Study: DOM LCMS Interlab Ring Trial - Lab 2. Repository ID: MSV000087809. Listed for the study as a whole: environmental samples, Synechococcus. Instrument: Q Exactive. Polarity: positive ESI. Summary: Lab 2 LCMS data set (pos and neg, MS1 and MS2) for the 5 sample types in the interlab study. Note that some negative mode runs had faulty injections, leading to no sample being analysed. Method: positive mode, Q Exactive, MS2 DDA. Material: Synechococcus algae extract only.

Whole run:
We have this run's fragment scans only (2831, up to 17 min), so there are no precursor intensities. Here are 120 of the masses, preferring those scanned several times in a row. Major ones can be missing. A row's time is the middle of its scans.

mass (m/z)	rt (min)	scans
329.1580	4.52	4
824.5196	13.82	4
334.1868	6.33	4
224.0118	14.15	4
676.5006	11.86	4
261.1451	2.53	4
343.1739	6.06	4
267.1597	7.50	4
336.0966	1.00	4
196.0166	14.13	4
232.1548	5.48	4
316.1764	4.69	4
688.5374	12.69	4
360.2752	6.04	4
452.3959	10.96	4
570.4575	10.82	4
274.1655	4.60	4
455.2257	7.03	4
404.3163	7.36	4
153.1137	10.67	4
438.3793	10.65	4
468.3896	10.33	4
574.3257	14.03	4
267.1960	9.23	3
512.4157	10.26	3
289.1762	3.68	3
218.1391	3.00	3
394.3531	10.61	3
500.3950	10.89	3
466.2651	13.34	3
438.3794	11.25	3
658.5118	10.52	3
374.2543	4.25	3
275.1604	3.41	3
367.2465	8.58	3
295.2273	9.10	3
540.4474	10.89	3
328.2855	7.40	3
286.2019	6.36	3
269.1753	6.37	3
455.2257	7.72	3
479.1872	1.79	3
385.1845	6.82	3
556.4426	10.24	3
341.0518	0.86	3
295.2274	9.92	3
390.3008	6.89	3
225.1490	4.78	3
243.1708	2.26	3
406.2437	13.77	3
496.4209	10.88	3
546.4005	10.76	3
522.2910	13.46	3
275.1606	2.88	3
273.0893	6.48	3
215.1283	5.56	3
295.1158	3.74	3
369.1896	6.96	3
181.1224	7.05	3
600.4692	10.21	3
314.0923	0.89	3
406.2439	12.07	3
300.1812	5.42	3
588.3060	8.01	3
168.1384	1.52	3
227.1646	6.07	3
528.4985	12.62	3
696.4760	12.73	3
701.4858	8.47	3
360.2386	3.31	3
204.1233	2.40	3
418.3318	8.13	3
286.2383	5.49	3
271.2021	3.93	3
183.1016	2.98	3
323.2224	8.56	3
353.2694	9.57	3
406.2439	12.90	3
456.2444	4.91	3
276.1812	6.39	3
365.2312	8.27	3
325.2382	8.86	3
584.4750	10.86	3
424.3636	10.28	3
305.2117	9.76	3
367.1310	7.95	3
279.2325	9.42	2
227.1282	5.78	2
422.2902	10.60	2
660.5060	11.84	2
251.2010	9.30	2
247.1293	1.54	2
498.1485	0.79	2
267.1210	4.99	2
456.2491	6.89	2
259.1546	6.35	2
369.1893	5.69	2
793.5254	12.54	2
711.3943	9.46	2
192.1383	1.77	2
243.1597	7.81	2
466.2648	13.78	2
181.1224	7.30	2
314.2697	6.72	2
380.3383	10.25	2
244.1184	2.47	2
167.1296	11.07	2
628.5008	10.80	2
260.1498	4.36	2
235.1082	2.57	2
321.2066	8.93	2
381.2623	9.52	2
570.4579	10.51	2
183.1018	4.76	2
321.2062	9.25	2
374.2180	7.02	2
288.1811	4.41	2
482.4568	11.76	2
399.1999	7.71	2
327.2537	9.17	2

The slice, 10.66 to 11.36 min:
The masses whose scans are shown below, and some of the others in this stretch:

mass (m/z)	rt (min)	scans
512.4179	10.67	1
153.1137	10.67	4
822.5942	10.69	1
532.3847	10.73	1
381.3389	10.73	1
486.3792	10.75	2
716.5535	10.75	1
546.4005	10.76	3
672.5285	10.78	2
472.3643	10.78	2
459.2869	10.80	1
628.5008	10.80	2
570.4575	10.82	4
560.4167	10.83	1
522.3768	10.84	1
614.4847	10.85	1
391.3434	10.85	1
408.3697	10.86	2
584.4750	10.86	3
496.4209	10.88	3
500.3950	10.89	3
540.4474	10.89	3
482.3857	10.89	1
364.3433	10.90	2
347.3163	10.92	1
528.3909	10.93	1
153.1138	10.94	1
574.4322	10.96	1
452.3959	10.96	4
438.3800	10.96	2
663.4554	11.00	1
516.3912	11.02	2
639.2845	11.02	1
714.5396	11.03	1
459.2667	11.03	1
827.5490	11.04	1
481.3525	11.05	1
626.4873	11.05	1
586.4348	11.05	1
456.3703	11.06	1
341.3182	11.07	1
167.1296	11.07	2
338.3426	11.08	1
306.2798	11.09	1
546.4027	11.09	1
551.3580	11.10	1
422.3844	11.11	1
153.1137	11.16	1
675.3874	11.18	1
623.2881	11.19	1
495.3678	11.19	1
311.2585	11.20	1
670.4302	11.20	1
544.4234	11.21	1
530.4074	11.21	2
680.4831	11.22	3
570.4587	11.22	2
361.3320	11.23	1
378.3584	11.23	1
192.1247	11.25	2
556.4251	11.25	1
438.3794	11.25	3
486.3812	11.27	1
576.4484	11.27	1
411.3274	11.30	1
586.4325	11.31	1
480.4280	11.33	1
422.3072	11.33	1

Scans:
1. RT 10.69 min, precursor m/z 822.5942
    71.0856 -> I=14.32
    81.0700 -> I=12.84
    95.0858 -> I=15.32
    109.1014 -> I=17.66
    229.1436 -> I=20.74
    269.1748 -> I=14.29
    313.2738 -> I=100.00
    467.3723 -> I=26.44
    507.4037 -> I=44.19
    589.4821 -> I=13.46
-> C43H84NO13+; most likely C43H80O13 as [M+NH4]+. No structure assigned. Estimated probability 0.77.
Peak formulas, by exact mass: m/z 467.3723 C28H51O5+; m/z 313.2738 C19H37O3+; m/z 269.1748 C15H25O4+; m/z 229.1436 C12H21O4+; m/z 109.1014 C8H13+; m/z 95.0858 C7H11+; m/z 81.0700 C6H9+; m/z 71.0856 C5H11+

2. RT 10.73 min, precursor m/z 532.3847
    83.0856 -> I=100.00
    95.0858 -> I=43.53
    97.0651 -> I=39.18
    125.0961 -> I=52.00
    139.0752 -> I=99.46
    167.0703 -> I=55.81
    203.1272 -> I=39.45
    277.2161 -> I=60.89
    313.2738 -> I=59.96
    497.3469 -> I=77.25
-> C28H54NO8+; most likely C28H50O8 as [M+NH4]+. No structure assigned. Estimated probability 0.90.
Peak formulas, by exact mass: m/z 497.3469 C28H49O7+ loss of H2O + NH3; m/z 313.2738 C19H37O3+; m/z 277.2161 C18H29O2+; m/z 203.1272 C10H19O4+; m/z 167.0703 C9H11O3+; m/z 139.0752 C8H11O2+; m/z 97.0651 C6H9O+; m/z 95.0858 C7H11+; m/z 83.0856 C6H11+

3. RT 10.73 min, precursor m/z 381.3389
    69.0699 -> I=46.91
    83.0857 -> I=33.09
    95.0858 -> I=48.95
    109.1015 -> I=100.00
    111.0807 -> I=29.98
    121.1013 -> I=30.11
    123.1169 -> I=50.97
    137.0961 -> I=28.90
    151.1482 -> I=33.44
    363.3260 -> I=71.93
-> By mass alone: 151.1482 C11H19+, 123.1169 C9H15+, 111.0807 C7H11O+, 109.1015 C8H13+, 95.0858 C7H11+, 83.0857 C6H11+, 69.0699 C5H9+.

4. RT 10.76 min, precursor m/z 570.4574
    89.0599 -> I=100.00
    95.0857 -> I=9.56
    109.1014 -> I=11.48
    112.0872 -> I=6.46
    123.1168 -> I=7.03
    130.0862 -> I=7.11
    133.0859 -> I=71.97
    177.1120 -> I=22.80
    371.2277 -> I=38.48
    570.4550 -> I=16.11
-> C29H64NO9+; most likely C29H60O9 as [M+NH4]+. No structure assigned. Estimated probability 0.92. Class: Organooxygen compounds.
Peak formulas, by exact mass: m/z 570.4550 C29H64NO9+ precursor; m/z 371.2277 C16H35O9+ loss of C13H29N; m/z 177.1120 C8H17O4+; m/z 133.0859 C6H13O3+; m/z 123.1168 C9H15+; m/z 109.1014 C8H13+; m/z 95.0857 C7H11+; m/z 89.0599 C4H9O2+

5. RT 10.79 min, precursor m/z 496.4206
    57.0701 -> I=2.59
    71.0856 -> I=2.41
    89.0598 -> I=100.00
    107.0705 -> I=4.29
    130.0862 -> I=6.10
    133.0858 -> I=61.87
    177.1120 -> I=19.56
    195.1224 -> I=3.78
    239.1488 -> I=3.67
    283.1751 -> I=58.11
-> C26H58NO7+; most likely C26H54O7 as [M+NH4]+. No structure assigned. Estimated probability 0.92. Class: Organooxygen compounds.
Peak formulas, by exact mass: m/z 283.1751 C12H27O7+; m/z 107.0705 C4H11O3+

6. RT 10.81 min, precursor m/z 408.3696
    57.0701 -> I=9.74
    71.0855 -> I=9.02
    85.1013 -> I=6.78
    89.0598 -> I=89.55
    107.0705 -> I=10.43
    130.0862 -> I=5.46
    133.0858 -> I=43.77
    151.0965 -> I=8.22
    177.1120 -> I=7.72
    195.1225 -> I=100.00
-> Tentatively 2-[2-[2-(2-tetradecoxyethoxy)ethoxy]ethoxy]ethanol, CCCCCCCCCCCCCCOCCOCCOCCOCCO or a related isomer (C22H46O5, [M+NH4]+). Estimated probability 0.63. Class: Organooxygen compounds.
Peak formulas, by exact mass: m/z 195.1225 C8H19O5+; m/z 151.0965 C6H15O4+; m/z 107.0705 C4H11O3+; m/z 85.1013 C6H13+; m/z 71.0855 C5H11+; m/z 57.0701 C4H9+

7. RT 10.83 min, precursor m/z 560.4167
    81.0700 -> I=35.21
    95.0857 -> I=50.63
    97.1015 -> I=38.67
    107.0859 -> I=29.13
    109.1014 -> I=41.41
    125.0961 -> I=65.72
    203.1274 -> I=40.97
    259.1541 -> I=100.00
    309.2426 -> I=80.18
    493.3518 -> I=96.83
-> C30H58NO8+; most likely C30H54O8 as [M+NH4]+. No structure assigned. Estimated probability 0.98.
Peak formulas, by exact mass: m/z 493.3518 C29H49O6+; m/z 309.2426 C19H33O3+; m/z 259.1541 C13H23O5+; m/z 203.1274 C10H19O4+; m/z 109.1014 C8H13+; m/z 107.0859 C8H11+; m/z 97.1015 C7H13+; m/z 95.0857 C7H11+; m/z 81.0700 C6H9+

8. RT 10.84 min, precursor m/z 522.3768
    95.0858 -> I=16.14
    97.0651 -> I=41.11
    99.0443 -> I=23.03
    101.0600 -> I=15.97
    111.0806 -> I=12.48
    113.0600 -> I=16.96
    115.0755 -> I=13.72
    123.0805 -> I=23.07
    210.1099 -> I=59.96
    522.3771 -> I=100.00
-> C28H53NNaO6+; most likely C28H53NO6 as [M+Na]+. No structure assigned. Estimated probability 0.91. Class: Glycerolipids. This ion alone may not settle the call.
Peak formulas, by exact mass: m/z 522.3771 C28H53NNaO6+ precursor; m/z 210.1099 C9H17NNaO3+; m/z 115.0755 C6H11O2+; m/z 113.0600 C6H9O2+; m/z 111.0806 C7H11O+; m/z 101.0600 C5H9O2+; m/z 99.0443 C5H7O2+; m/z 97.0651 C6H9O+; m/z 95.0858 C7H11+

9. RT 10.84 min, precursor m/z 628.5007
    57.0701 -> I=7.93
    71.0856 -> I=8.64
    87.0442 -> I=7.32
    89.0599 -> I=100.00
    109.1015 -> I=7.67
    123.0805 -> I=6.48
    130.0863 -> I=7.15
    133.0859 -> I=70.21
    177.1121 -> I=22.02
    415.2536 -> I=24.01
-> The ion is C32H70NO10+. Estimated probability 0.99. Class: Organooxygen compounds.
Peak formulas, by exact mass: m/z 415.2536 C18H39O10+; m/z 177.1121 C8H17O4+; m/z 133.0859 C6H13O3+; m/z 109.1015 C8H13+; m/z 89.0599 C4H9O2+; m/z 87.0442 C4H7O2+; m/z 71.0856 C5H11+; m/z 57.0701 C4H9+

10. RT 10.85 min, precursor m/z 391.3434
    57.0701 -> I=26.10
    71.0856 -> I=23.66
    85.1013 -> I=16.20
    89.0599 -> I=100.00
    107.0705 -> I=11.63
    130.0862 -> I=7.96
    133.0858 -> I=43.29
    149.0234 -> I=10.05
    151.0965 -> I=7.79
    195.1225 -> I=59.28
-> Elutes with scan 6, and together they fit one molecule, C22H46O5, as [M+NH4]+ there and [M+H]+ here. Tentatively 2-[2-[2-(2-tetradecoxyethoxy)ethoxy]ethoxy]ethanol, CCCCCCCCCCCCCCOCCOCCOCCOCCO or a related isomer (C22H46O5, [M+H]+). Estimated probability 0.58. Class: Organooxygen compounds.
Peak formulas, by exact mass: m/z 195.1225 C8H19O5+ loss of C14H28; m/z 151.0965 C6H15O4+; m/z 107.0705 C4H11O3+; m/z 85.1013 C6H13+; m/z 71.0856 C5H11+; m/z 57.0701 C4H9+

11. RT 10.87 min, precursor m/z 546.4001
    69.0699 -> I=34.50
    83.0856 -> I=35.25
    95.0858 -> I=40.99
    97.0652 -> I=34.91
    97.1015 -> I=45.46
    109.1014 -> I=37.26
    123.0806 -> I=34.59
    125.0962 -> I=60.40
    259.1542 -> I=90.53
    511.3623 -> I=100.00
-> C29H56NO8+; most likely C29H52O8 as [M+NH4]+. No structure assigned. Estimated probability 0.96.
Peak formulas, by exact mass: m/z 511.3623 C29H51O7+ loss of H2O + NH3; m/z 259.1542 C13H23O5+; m/z 109.1014 C8H13+; m/z 97.1015 C7H13+; m/z 97.0652 C6H9O+; m/z 95.0858 C7H11+; m/z 83.0856 C6H11+; m/z 69.0699 C5H9+

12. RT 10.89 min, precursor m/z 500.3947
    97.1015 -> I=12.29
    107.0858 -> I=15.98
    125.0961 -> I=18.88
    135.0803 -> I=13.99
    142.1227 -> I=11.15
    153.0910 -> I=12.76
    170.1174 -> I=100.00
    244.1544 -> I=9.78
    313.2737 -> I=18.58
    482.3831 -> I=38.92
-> Appears at about the same time as scan 8, and the two masses fit one molecule, C28H53NO6, as [M+Na]+ there and [M+H]+ here. That would make the ion C28H54NO6+.
Peak formulas, by exact mass: m/z 482.3831 C28H52NO5+ loss of H2O; m/z 313.2737 C19H37O3+ loss of C9H17NO3; m/z 244.1544 C12H22NO4+; m/z 170.1174 C9H16NO2+; m/z 153.0910 C9H13O2+; m/z 142.1227 C8H16NO+; m/z 135.0803 C9H11O+; m/z 107.0858 C8H11+; m/z 97.1015 C7H13+

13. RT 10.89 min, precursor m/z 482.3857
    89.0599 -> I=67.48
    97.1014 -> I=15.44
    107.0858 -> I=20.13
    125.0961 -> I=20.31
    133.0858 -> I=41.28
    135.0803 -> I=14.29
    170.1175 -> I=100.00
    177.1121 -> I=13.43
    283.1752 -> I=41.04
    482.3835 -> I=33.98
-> Best ion formula, uncertain: C28H52NO5+. This ion alone may not settle the call. Estimated probability 0.85.
Peak formulas, by exact mass: m/z 482.3835 C28H52NO5+ precursor; m/z 170.1175 C9H16NO2+; m/z 135.0803 C9H11O+; m/z 107.0858 C8H11+; m/z 97.1014 C7H13+

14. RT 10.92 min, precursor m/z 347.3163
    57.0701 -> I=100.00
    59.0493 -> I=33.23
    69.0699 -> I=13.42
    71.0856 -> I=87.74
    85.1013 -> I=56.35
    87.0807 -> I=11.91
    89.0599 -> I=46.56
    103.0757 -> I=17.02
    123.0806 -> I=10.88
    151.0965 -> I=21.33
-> C20H43O4+; most likely C20H42O4 as [M+H]+. No structure assigned. Estimated probability 0.97. Class: Organooxygen compounds.
Peak formulas, by exact mass: m/z 151.0965 C6H15O4+ loss of C14H28; m/z 103.0757 C5H11O2+; m/z 87.0807 C5H11O+; m/z 85.1013 C6H13+; m/z 71.0856 C5H11+; m/z 69.0699 C5H9+; m/z 59.0493 C3H7O+; m/z 57.0701 C4H9+

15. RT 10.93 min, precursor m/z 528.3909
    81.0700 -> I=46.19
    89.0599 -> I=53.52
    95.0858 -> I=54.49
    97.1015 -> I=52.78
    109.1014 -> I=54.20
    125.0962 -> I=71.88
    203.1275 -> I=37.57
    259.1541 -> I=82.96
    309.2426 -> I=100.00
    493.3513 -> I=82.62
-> C29H54NO7+; most likely C29H50O7 as [M+NH4]+. No structure assigned. Estimated probability 0.98.
Candidates for C29H50O7 [M+NH4]+, with the chance of each: CCCC=CCC=CCCCCCCCC(=O)OC(CO)COC(=O)CCCCCCCC(=O)OC (in silico) 0.10; CCCC=CCC=CCCCCCCCC(=O)OCC(CO)OC(=O)CCCCCCCC(=O)OC (in silico) 0.03; not listed 0.87
Peak formulas, by exact mass: m/z 493.3513 C29H49O6+ loss of H2O + NH3; m/z 309.2426 C19H33O3+; m/z 259.1541 C13H23O5+; m/z 203.1275 C10H19O4+; m/z 109.1014 C8H13+; m/z 97.1015 C7H13+; m/z 95.0858 C7H11+; m/z 81.0700 C6H9+

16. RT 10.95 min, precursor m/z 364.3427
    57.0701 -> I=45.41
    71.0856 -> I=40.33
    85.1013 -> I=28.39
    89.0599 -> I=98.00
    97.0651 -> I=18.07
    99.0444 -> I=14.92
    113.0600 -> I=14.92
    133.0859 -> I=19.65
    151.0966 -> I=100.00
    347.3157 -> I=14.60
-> Elutes with scan 14, and the two masses fit one molecule, C20H42O4, as [M+H]+ there and [M+NH4]+ here. Tentatively 2-[2-(2-tetradecoxyethoxy)ethoxy]ethanol, CCCCCCCCCCCCCCOCCOCCOCCO or a related isomer (C20H42O4, [M+NH4]+). Estimated probability 0.60. Class: Organooxygen compounds.
Peak formulas, by exact mass: m/z 347.3157 C20H43O4+ loss of NH3; m/z 151.0966 C6H15O4+; m/z 113.0600 C6H9O2+; m/z 99.0444 C5H7O2+; m/z 97.0651 C6H9O+; m/z 85.1013 C6H13+; m/z 71.0856 C5H11+; m/z 57.0701 C4H9+

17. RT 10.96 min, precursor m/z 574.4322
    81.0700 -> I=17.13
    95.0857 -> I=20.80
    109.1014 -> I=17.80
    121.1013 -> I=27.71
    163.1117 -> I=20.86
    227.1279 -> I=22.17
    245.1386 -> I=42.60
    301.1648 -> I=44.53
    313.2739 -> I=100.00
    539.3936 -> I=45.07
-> Best ion formula, uncertain: C31H60NO8+.
Peak formulas, by exact mass: m/z 539.3936 C31H55O7+ loss of H2O + NH3; m/z 313.2739 C19H37O3+; m/z 301.1648 C15H25O6+; m/z 245.1386 C12H21O5+; m/z 227.1279 C12H19O4+; m/z 163.1117 C11H15O+; m/z 109.1014 C8H13+; m/z 95.0857 C7H11+; m/z 81.0700 C6H9+

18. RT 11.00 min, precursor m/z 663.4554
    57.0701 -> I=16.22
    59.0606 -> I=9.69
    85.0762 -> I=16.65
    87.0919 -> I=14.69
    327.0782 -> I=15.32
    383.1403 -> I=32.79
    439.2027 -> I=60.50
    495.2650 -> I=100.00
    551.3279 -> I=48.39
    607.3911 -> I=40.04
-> [M+H]+ of C42H63O4P; probably Tris(2,4-di-tert-butylphenyl)phosphate, CC(C)(C)c1ccc(OP(=O)(Oc2ccc(C(C)(C)C)cc2C(C)(C)C)Oc2ccc(C(C)(C)C)cc2C(C)(C)C)c(C(C)(C)C)c1 or a near isomer. Estimated probability 0.76. Class: Organic phosphoric acids and derivatives.
Candidates for C42H63O4P [M+H]+, with the chance of each: Tris(2,4-di-tert-butylphenyl)phosphate, CC(C)(C)c1ccc(OP(=O)(Oc2ccc(C(C)(C)C)cc2C(C)(C)C)Oc2ccc(C(C)(C)C)cc2C(C)(C)C)c(C(C)(C)C)c1 0.29; tris(3,5-ditert-butylphenyl) phosphate, CC(C)(C)c1cc(OP(=O)(Oc2cc(C(C)(C)C)cc(C(C)(C)C)c2)Oc2cc(C(C)(C)C)cc(C(C)(C)C)c2)cc(C(C)(C)C)c1 0.05; tris[2-(2,4,4-trimethylpentan-2-yl)phenyl] phosphate, CC(C)(C)CC(C)(C)c1ccccc1OP(=O)(Oc1ccccc1C(C)(C)CC(C)(C)C)Oc1ccccc1C(C)(C)CC(C)(C)C 0.05; not listed 0.61
Peak formulas, by exact mass: m/z 607.3911 C38H56O4P+ loss of C4H8; m/z 551.3279 C34H48O4P+ loss of C8H16; m/z 495.2650 C30H40O4P+ loss of C12H24; m/z 439.2027 C26H32O4P+; m/z 383.1403 C22H24O4P+; m/z 327.0782 C18H16O4P+; m/z 57.0701 C4H9+

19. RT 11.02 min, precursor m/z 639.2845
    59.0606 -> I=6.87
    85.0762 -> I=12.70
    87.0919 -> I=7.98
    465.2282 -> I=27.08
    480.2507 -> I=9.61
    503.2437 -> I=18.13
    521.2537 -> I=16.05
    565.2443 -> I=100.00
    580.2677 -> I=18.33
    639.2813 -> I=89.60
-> By mass alone: 87.0919 C4H11N2+, 85.0762 C4H9N2+, 59.0606 C2H7N2+.

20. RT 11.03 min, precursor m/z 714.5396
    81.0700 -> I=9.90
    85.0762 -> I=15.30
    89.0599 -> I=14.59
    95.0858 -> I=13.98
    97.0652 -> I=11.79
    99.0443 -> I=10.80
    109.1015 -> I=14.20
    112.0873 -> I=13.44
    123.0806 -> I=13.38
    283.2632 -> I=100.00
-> By mass alone: 112.0873 C5H10N3+, 109.1015 C8H13+, 99.0443 C5H7O2+, 97.0652 C6H9O+, 95.0858 C7H11+, 89.0599 C4H9O2+, 85.0762 C4H9N2+, 81.0700 C6H9+.

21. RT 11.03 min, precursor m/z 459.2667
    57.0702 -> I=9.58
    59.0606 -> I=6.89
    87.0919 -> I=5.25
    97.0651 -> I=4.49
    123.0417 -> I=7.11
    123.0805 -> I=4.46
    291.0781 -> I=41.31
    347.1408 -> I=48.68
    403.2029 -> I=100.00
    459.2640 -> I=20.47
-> Best ion formula, uncertain: C27H40O4P+. Estimated probability 0.54.
Peak formulas, by exact mass: m/z 459.2640 C27H40O4P+ precursor; m/z 403.2029 C23H32O4P+ loss of C4H8; m/z 347.1408 C19H24O4P+ loss of C8H16; m/z 291.0781 C15H16O4P+ loss of C12H24; m/z 97.0651 C6H9O+; m/z 57.0702 C4H9+

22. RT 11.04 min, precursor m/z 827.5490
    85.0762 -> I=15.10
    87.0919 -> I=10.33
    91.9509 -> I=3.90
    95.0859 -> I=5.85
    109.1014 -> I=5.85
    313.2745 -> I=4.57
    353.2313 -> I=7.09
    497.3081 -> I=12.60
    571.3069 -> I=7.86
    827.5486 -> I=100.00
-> By mass alone: 109.1014 C8H13+, 95.0859 C7H11+, 87.0919 C4H11N2+, 85.0762 C4H9N2+.

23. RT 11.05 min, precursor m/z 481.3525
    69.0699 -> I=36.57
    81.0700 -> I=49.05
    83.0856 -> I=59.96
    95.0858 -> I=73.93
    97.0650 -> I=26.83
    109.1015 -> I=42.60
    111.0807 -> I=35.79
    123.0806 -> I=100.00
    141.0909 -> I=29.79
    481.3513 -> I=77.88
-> Best ion formula, uncertain: C28H49O6+. Estimated probability 0.55.
Peak formulas, by exact mass: m/z 481.3513 C28H49O6+ precursor; m/z 141.0909 C8H13O2+; m/z 111.0807 C7H11O+; m/z 109.1015 C8H13+; m/z 97.0650 C6H9O+; m/z 95.0858 C7H11+; m/z 83.0856 C6H11+; m/z 81.0700 C6H9+; m/z 69.0699 C5H9+

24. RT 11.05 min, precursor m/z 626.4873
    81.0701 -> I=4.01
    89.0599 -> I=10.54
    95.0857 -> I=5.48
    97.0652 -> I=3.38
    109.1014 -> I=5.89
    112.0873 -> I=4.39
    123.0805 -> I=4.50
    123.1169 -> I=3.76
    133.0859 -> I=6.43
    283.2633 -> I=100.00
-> Tentatively CCCCCCCCCCCCCCCC(=O)OCCOCCOCCOCCOCCOCCOCCOCCO or a related isomer (C32H64O10, [M+NH4]+). Estimated probability 0.50. Class: Fatty Acyls.
Peak formulas, by exact mass: m/z 283.2633 C18H35O2+; m/z 133.0859 C6H13O3+; m/z 109.1014 C8H13+; m/z 95.0857 C7H11+; m/z 89.0599 C4H9O2+; m/z 81.0701 C6H9+

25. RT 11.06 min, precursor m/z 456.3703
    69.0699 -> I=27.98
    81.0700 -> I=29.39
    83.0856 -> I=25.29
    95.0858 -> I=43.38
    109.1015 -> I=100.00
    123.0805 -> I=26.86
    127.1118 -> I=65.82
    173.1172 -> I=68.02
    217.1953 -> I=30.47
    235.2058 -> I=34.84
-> C26H50NO5+; most likely C26H46O5 as [M+NH4]+. No structure assigned. Estimated probability 0.96.
Peak formulas, by exact mass: m/z 235.2058 C16H27O+; m/z 217.1953 C16H25+; m/z 173.1172 C9H17O3+; m/z 127.1118 C8H15O+; m/z 109.1015 C8H13+; m/z 95.0858 C7H11+; m/z 83.0856 C6H11+; m/z 81.0700 C6H9+; m/z 69.0699 C5H9+

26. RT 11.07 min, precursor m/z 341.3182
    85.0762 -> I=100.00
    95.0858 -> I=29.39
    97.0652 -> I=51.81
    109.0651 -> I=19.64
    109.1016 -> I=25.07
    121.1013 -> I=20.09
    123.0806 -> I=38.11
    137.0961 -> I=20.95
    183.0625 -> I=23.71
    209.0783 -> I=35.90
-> Ranked ion formulas (unconfirmed): C20H41N2O2+, score 0.13. By mass alone: 109.1016 C8H13+, 109.0651 C7H9O+, 97.0652 C6H9O+, 95.0858 C7H11+, 85.0762 C4H9N2+.

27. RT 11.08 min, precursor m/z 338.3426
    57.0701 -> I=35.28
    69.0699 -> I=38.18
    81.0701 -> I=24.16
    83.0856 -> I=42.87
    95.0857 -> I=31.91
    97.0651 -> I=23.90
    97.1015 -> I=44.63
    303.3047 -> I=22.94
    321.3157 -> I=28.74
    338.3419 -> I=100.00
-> C22H43NO, seen as [M+H]+: FA 22:1 amide. Belongs to fatty acid amide.
Peak formulas, by exact mass: m/z 338.3419 C22H44NO+ precursor; m/z 321.3157 C22H41O+ loss of NH3; m/z 303.3047 C22H39+ loss of H2O + NH3; m/z 97.1015 C7H13+; m/z 97.0651 C6H9O+; m/z 95.0857 C7H11+; m/z 83.0856 C6H11+; m/z 81.0701 C6H9+; m/z 69.0699 C5H9+; m/z 57.0701 C4H9+

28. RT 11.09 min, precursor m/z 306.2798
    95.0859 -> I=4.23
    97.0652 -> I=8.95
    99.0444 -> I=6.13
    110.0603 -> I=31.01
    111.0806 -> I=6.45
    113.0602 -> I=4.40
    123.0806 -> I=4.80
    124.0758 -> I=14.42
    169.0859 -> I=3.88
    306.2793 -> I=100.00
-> [M+H]+ of C20H35NO; probably 4-(tetradecylamino)phenol, CCCCCCCCCCCCCCNc1ccc(O)cc1 or a near isomer. Estimated probability 0.75.
Candidates for C20H35NO [M+H]+, with the chance of each: 4-(tetradecylamino)phenol, CCCCCCCCCCCCCCNc1ccc(O)cc1 0.34; 4-(12-methyltridecylamino)phenol, CC(C)CCCCCCCCCCCNc1ccc(O)cc1 0.05; CCCCCCCCCCCCCNc1ccc(OC)cc1 0.03; not listed 0.58
Peak formulas, by exact mass: m/z 306.2793 C20H36NO+ precursor; m/z 124.0758 C7H10NO+ loss of C13H26; m/z 111.0806 C7H11O+ loss of C13H25N; m/z 110.0603 C6H8NO+ loss of C14H28; m/z 97.0652 C6H9O+; m/z 95.0859 C7H11+

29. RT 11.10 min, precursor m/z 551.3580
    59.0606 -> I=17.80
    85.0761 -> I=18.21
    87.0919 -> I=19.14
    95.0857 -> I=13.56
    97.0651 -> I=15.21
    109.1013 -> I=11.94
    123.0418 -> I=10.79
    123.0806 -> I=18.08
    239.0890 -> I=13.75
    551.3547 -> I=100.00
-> C29H52NaO8+; most likely C29H52O8 as [M+Na]+. No structure assigned. This ion alone may not settle the call. Estimated probability 0.71.
Peak formulas, by exact mass: m/z 551.3547 C29H52NaO8+ precursor; m/z 239.0890 C10H16NaO5+; m/z 123.0418 C5H8NaO2+; m/z 109.1013 C8H13+; m/z 97.0651 C6H9O+; m/z 95.0857 C7H11+

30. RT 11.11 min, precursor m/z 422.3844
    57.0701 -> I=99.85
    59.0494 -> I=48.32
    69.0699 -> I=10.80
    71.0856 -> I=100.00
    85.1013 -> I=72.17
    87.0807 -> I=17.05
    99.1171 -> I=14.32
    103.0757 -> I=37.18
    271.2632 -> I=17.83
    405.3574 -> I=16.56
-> C23H52NO5+; most likely C23H48O5 as [M+NH4]+. No structure assigned. Estimated probability 0.92. Class: Organooxygen compounds.
Peak formulas, by exact mass: m/z 405.3574 C23H49O5+ loss of NH3; m/z 103.0757 C5H11O2+; m/z 99.1171 C7H15+; m/z 87.0807 C5H11O+; m/z 85.1013 C6H13+; m/z 71.0856 C5H11+; m/z 69.0699 C5H9+; m/z 59.0494 C3H7O+; m/z 57.0701 C4H9+

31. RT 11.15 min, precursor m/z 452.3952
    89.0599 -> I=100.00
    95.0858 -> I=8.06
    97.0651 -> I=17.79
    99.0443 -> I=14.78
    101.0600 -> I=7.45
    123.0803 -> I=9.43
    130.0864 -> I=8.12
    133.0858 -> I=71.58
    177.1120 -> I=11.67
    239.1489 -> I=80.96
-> [M+NH4]+ of C24H50O6; probably CCCCCCCCCCCCCCOCCOCCOCCOCCOCCO or a near isomer. Estimated probability 0.71. Class: Organooxygen compounds.
Peak formulas, by exact mass: m/z 239.1489 C10H23O6+; m/z 101.0600 C5H9O2+; m/z 99.0443 C5H7O2+; m/z 97.0651 C6H9O+; m/z 95.0858 C7H11+

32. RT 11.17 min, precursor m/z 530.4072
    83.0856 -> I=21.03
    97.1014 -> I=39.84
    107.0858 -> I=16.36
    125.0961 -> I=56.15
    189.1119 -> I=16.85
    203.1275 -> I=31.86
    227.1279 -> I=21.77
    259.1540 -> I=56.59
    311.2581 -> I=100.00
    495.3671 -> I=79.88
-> C29H56NO7+; most likely C29H52O7 as [M+NH4]+. No structure assigned. Estimated probability 1.00. Class: Glycerolipids.
Peak formulas, by exact mass: m/z 495.3671 C29H51O6+ loss of H2O + NH3; m/z 311.2581 C19H35O3+; m/z 259.1540 C13H23O5+; m/z 227.1279 C12H19O4+; m/z 203.1275 C10H19O4+; m/z 189.1119 C9H17O4+; m/z 107.0858 C8H11+; m/z 97.1014 C7H13+; m/z 83.0856 C6H11+

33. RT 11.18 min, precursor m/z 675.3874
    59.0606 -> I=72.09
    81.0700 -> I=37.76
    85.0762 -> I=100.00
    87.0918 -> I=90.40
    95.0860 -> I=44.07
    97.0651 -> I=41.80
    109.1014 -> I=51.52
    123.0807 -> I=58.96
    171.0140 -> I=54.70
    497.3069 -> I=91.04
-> Ranked ion formulas (unconfirmed): C36H55N2O10+, score 0.10. By mass alone: 109.1014 C8H13+, 97.0651 C6H9O+, 95.0860 C7H11+, 87.0918 C4H11N2+, 85.0762 C4H9N2+, 81.0700 C6H9+, 59.0606 C2H7N2+.

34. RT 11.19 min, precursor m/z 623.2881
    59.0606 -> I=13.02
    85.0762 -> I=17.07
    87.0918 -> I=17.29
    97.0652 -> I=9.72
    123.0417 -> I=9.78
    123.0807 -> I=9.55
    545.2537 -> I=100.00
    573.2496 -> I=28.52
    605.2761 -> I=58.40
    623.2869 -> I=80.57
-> Best ion formula, uncertain: C36H39N4O6+. Estimated probability 0.56.
Peak formulas, by exact mass: m/z 623.2869 C36H39N4O6+ precursor; m/z 605.2761 C36H37N4O5+ loss of H2O; m/z 573.2496 C35H33N4O4+; m/z 545.2537 C34H33N4O3+ loss of C2H6O3; m/z 97.0652 C6H9O+; m/z 87.0918 C4H11N2+; m/z 85.0762 C4H9N2+; m/z 59.0606 C2H7N2+

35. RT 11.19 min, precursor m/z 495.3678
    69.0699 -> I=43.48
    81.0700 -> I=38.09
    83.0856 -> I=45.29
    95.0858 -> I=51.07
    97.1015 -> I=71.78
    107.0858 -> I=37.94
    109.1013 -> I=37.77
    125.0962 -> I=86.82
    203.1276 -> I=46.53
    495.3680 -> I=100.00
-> Best ion formula, uncertain: C29H51O6+. Estimated probability 0.62.
Peak formulas, by exact mass: m/z 495.3680 C29H51O6+ precursor; m/z 203.1276 C10H19O4+; m/z 109.1013 C8H13+; m/z 107.0858 C8H11+; m/z 97.1015 C7H13+; m/z 95.0858 C7H11+; m/z 83.0856 C6H11+; m/z 81.0700 C6H9+; m/z 69.0699 C5H9+

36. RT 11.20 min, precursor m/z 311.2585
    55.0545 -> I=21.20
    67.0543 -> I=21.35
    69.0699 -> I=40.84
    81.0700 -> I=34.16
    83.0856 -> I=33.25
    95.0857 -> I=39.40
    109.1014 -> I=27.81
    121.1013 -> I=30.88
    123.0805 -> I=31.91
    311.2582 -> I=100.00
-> The ion is C19H35O3+. Estimated probability 1.00. Class: Glycerolipids.
Peak formulas, by exact mass: m/z 311.2582 C19H35O3+ precursor; m/z 109.1014 C8H13+; m/z 95.0857 C7H11+; m/z 83.0856 C6H11+; m/z 81.0700 C6H9+; m/z 69.0699 C5H9+; m/z 67.0543 C5H7+; m/z 55.0545 C4H7+

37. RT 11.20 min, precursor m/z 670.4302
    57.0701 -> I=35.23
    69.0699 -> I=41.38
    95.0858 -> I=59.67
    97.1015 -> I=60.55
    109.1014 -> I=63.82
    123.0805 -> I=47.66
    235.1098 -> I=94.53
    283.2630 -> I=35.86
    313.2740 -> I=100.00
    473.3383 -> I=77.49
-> Ranked ion formulas (unconfirmed): C32H65NO11P+, score 0.83. If C32H65NO11P+: assigned ions: 473.3383 C26H50O5P+, 313.2740 C19H37O3+, 283.2630 C18H35O2+, 235.1098 C10H20O4P+, 109.1014 C8H13+, 97.1015 C7H13+, 95.0858 C7H11+, 69.0699 C5H9+, 57.0701 C4H9+.

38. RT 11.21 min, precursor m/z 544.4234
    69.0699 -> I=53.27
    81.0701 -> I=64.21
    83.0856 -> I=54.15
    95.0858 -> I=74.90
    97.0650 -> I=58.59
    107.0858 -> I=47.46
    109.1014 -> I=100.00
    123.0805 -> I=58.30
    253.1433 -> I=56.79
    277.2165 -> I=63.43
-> Best ion formula, uncertain: C30H58NO7+. Estimated probability 0.68.
Peak formulas, by exact mass: m/z 277.2165 C18H29O2+; m/z 253.1433 C14H21O4+; m/z 109.1014 C8H13+; m/z 107.0858 C8H11+; m/z 97.0650 C6H9O+; m/z 95.0858 C7H11+; m/z 83.0856 C6H11+; m/z 81.0701 C6H9+; m/z 69.0699 C5H9+

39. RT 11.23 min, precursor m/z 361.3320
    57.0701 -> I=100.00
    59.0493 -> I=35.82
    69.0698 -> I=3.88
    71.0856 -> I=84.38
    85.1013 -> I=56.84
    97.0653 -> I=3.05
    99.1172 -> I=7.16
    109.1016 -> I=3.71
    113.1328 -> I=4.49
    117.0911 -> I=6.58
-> Tentatively 1-[1-(1-dodecoxypropan-2-yloxy)propan-2-yloxy]propan-2-ol, CCCCCCCCCCCCOCC(C)OCC(C)OCC(C)O or a related isomer (C21H44O4, [M+H]+). Estimated probability 0.52. Class: Organooxygen compounds.
Peak formulas, by exact mass: m/z 117.0911 C6H13O2+; m/z 113.1328 C8H17+; m/z 99.1172 C7H15+; m/z 85.1013 C6H13+; m/z 71.0856 C5H11+; m/z 59.0493 C3H7O+; m/z 57.0701 C4H9+

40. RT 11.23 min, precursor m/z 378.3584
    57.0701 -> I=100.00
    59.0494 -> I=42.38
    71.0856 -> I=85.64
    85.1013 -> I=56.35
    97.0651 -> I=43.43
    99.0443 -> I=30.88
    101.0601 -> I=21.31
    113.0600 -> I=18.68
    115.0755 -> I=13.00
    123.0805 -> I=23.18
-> Elutes with scan 39, and the two masses fit one molecule, C21H44O4, as [M+H]+ there and [M+NH4]+ here. The ion is then C21H48NO4+.
Candidates for C21H44O4 [M+NH4]+, with the chance of each: 1-[1-(1-dodecoxypropan-2-yloxy)propan-2-yloxy]propan-2-ol, CCCCCCCCCCCCOCC(C)OCC(C)OCC(C)O 0.28; 2-[2-(2-pentadecoxyethoxy)ethoxy]ethanol, CCCCCCCCCCCCCCCOCCOCCOCCO 0.08; not listed 0.64
Peak formulas, by exact mass: m/z 115.0755 C6H11O2+; m/z 113.0600 C6H9O2+; m/z 101.0601 C5H9O2+; m/z 99.0443 C5H7O2+; m/z 97.0651 C6H9O+; m/z 85.1013 C6H13+; m/z 71.0856 C5H11+; m/z 59.0494 C3H7O+; m/z 57.0701 C4H9+

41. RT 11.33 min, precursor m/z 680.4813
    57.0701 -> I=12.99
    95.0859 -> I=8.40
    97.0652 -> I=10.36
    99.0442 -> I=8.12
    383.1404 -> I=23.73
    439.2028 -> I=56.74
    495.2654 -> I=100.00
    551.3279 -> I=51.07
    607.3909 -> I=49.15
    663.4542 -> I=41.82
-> [M+NH4]+ of C42H63O4P, probably Tris(2,4-di-tert-butylphenyl)phosphate, CC(C)(C)c1ccc(OP(=O)(Oc2ccc(C(C)(C)C)cc2C(C)(C)C)Oc2ccc(C(C)(C)C)cc2C(C)(C)C)c(C(C)(C)C)c1. Estimated probability 0.81. Class: Organic phosphoric acids and derivatives.
Candidates for C42H63O4P [M+NH4]+, with the chance of each: Tris(2,4-di-tert-butylphenyl)phosphate, CC(C)(C)c1ccc(OP(=O)(Oc2ccc(C(C)(C)C)cc2C(C)(C)C)Oc2ccc(C(C)(C)C)cc2C(C)(C)C)c(C(C)(C)C)c1 0.81; not listed 0.19
Peak formulas, by exact mass: m/z 663.4542 C42H64O4P+ loss of NH3; m/z 607.3909 C38H56O4P+ loss of C4H11N; m/z 551.3279 C34H48O4P+ loss of C8H19N; m/z 495.2654 C30H40O4P+ loss of C12H27N; m/z 439.2028 C26H32O4P+; m/z 383.1404 C22H24O4P+; m/z 97.0652 C6H9O+; m/z 95.0859 C7H11+; m/z 57.0701 C4H9+

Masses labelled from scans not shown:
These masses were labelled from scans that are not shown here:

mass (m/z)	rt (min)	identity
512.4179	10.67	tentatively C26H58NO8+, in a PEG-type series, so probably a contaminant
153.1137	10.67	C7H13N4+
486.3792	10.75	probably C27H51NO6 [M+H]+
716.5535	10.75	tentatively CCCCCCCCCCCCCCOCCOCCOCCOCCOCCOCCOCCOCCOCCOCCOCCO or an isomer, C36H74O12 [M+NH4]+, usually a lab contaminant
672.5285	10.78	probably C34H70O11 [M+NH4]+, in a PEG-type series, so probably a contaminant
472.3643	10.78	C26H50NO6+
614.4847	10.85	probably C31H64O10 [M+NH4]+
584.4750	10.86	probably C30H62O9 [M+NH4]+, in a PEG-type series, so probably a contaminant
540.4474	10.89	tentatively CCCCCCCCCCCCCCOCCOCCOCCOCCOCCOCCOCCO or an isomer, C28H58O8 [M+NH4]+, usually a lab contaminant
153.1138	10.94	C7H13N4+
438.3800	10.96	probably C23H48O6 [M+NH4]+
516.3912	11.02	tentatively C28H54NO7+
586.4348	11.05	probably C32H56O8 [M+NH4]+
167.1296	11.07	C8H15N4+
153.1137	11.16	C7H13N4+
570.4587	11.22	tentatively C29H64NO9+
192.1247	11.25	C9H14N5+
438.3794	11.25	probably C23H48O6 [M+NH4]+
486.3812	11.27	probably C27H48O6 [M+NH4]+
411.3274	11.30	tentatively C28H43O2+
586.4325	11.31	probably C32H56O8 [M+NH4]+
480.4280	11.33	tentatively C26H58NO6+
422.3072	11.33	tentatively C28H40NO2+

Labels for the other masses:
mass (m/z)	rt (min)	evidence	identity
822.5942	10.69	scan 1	probably C43H80O13 [M+NH4]+
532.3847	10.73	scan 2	probably C28H50O8 [M+NH4]+
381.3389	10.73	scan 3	not assigned
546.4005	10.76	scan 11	probably C29H52O8 [M+NH4]+
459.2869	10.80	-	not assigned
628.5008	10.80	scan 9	C32H70NO10+, in a PEG-type series, so probably a contaminant
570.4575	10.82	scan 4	probably C29H60O9 [M+NH4]+
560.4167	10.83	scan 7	probably C30H54O8 [M+NH4]+
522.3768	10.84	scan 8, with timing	probably [M+Na]+ of the molecule that gives 500.3950 (C28H53NO6)
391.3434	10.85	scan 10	tentatively 2-[2-[2-(2-tetradecoxyethoxy)ethoxy]ethoxy]ethanol or an isomer, C22H46O5 [M+H]+, usually a lab contaminant
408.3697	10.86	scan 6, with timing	probably [M+NH4]+ of the molecule that gives 391.3434 (C22H46O5), usually a lab contaminant
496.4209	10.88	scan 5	probably C26H54O7 [M+NH4]+, in a PEG-type series, so probably a contaminant
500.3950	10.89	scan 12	probably C28H53NO6 [M+H]+
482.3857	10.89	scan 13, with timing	probably [M+H-H2O]+ of the molecule that gives 500.3950 (C28H53NO6)
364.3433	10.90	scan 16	tentatively 2-[2-(2-tetradecoxyethoxy)ethoxy]ethanol or an isomer, C20H42O4 [M+NH4]+, usually a lab contaminant
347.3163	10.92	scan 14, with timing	probably [M+H]+ of the molecule that gives 364.3433 (tentatively 2-[2-(2-tetradecoxyethoxy)ethoxy]ethanol or an isomer), usually a lab contaminant
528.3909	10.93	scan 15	probably C29H50O7 [M+NH4]+
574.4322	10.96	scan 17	tentatively C31H60NO8+
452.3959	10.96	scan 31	likely CCCCCCCCCCCCCCOCCOCCOCCOCCOCCO or an isomer, C24H50O6 [M+NH4]+, usually a lab contaminant
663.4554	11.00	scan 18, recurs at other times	likely Tris(2,4-di-tert-butylphenyl)phosphate or an isomer, C42H63O4P [M+H]+, usually a lab contaminant (perhaps background, or a peak's tail)
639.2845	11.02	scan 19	not assigned
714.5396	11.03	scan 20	not assigned
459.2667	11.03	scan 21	tentatively C27H40O4P+
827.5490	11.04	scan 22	not assigned
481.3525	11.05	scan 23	tentatively C28H49O6+
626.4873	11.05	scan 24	tentatively CCCCCCCCCCCCCCCC(=O)OCCOCCOCCOCCOCCOCCOCCOCCO or an isomer, C32H64O10 [M+NH4]+, usually a lab contaminant
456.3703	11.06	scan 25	probably C26H46O5 [M+NH4]+
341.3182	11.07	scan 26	not assigned
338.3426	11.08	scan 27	putatively FA 22:1 amide, C22H43NO [M+H]+, usually a lab contaminant
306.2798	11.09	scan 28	likely 4-(tetradecylamino)phenol or an isomer, C20H35NO [M+H]+
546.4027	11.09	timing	probably [M+NH4]+ of the molecule that gives 551.3580 (C29H52O8)
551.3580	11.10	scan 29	probably C29H52O8 [M+Na]+
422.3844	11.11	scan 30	probably C23H48O5 [M+NH4]+
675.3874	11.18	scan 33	not assigned
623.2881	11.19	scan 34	tentatively C36H39N4O6+
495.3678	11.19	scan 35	tentatively C29H51O6+
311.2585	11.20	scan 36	C19H35O3+
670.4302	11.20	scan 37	not assigned
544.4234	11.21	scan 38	tentatively C30H58NO7+
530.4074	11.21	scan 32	probably C29H52O7 [M+NH4]+
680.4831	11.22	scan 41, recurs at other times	likely Tris(2,4-di-tert-butylphenyl)phosphate, C42H63O4P [M+NH4]+, usually a lab contaminant (perhaps background, or a peak's tail)
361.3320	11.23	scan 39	tentatively 1-[1-(1-dodecoxypropan-2-yloxy)propan-2-yloxy]propan-2-ol or an isomer, C21H44O4 [M+H]+, usually a lab contaminant
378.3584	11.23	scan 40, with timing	probably [M+NH4]+ of the molecule that gives 361.3320 (C21H44O4), usually a lab contaminant
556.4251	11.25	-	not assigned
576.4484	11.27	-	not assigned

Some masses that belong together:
- At 10.85 min, 2 masses probably come from one molecule, tentatively 2-[2-[2-(2-tetradecoxyethoxy)ethoxy]ethoxy]ethanol or an isomer (C22H46O5), usually a lab contaminant: 391.3434 [M+H]+ and 408.3697 [M+NH4]+.
- At 10.89 min, 3 masses probably come from one molecule, C28H53NO6: 500.3950 [M+H]+, 522.3768 [M+Na]+ and 482.3857 [M+H-H2O]+.
- At 10.90 min, 2 masses probably come from one molecule, tentatively 2-[2-(2-tetradecoxyethoxy)ethoxy]ethanol or an isomer (C20H42O4), usually a lab contaminant: 364.3433 [M+NH4]+ and 347.3163 [M+H]+.
- At 11.10 min, 2 masses probably come from one molecule, C29H52O8: 551.3580 [M+Na]+ and 546.4027 [M+NH4]+.
- At 11.23 min, 2 masses probably come from one molecule, tentatively 1-[1-(1-dodecoxypropan-2-yloxy)propan-2-yloxy]propan-2-ol or an isomer (C21H44O4), usually a lab contaminant: 361.3320 [M+H]+ and 378.3584 [M+NH4]+.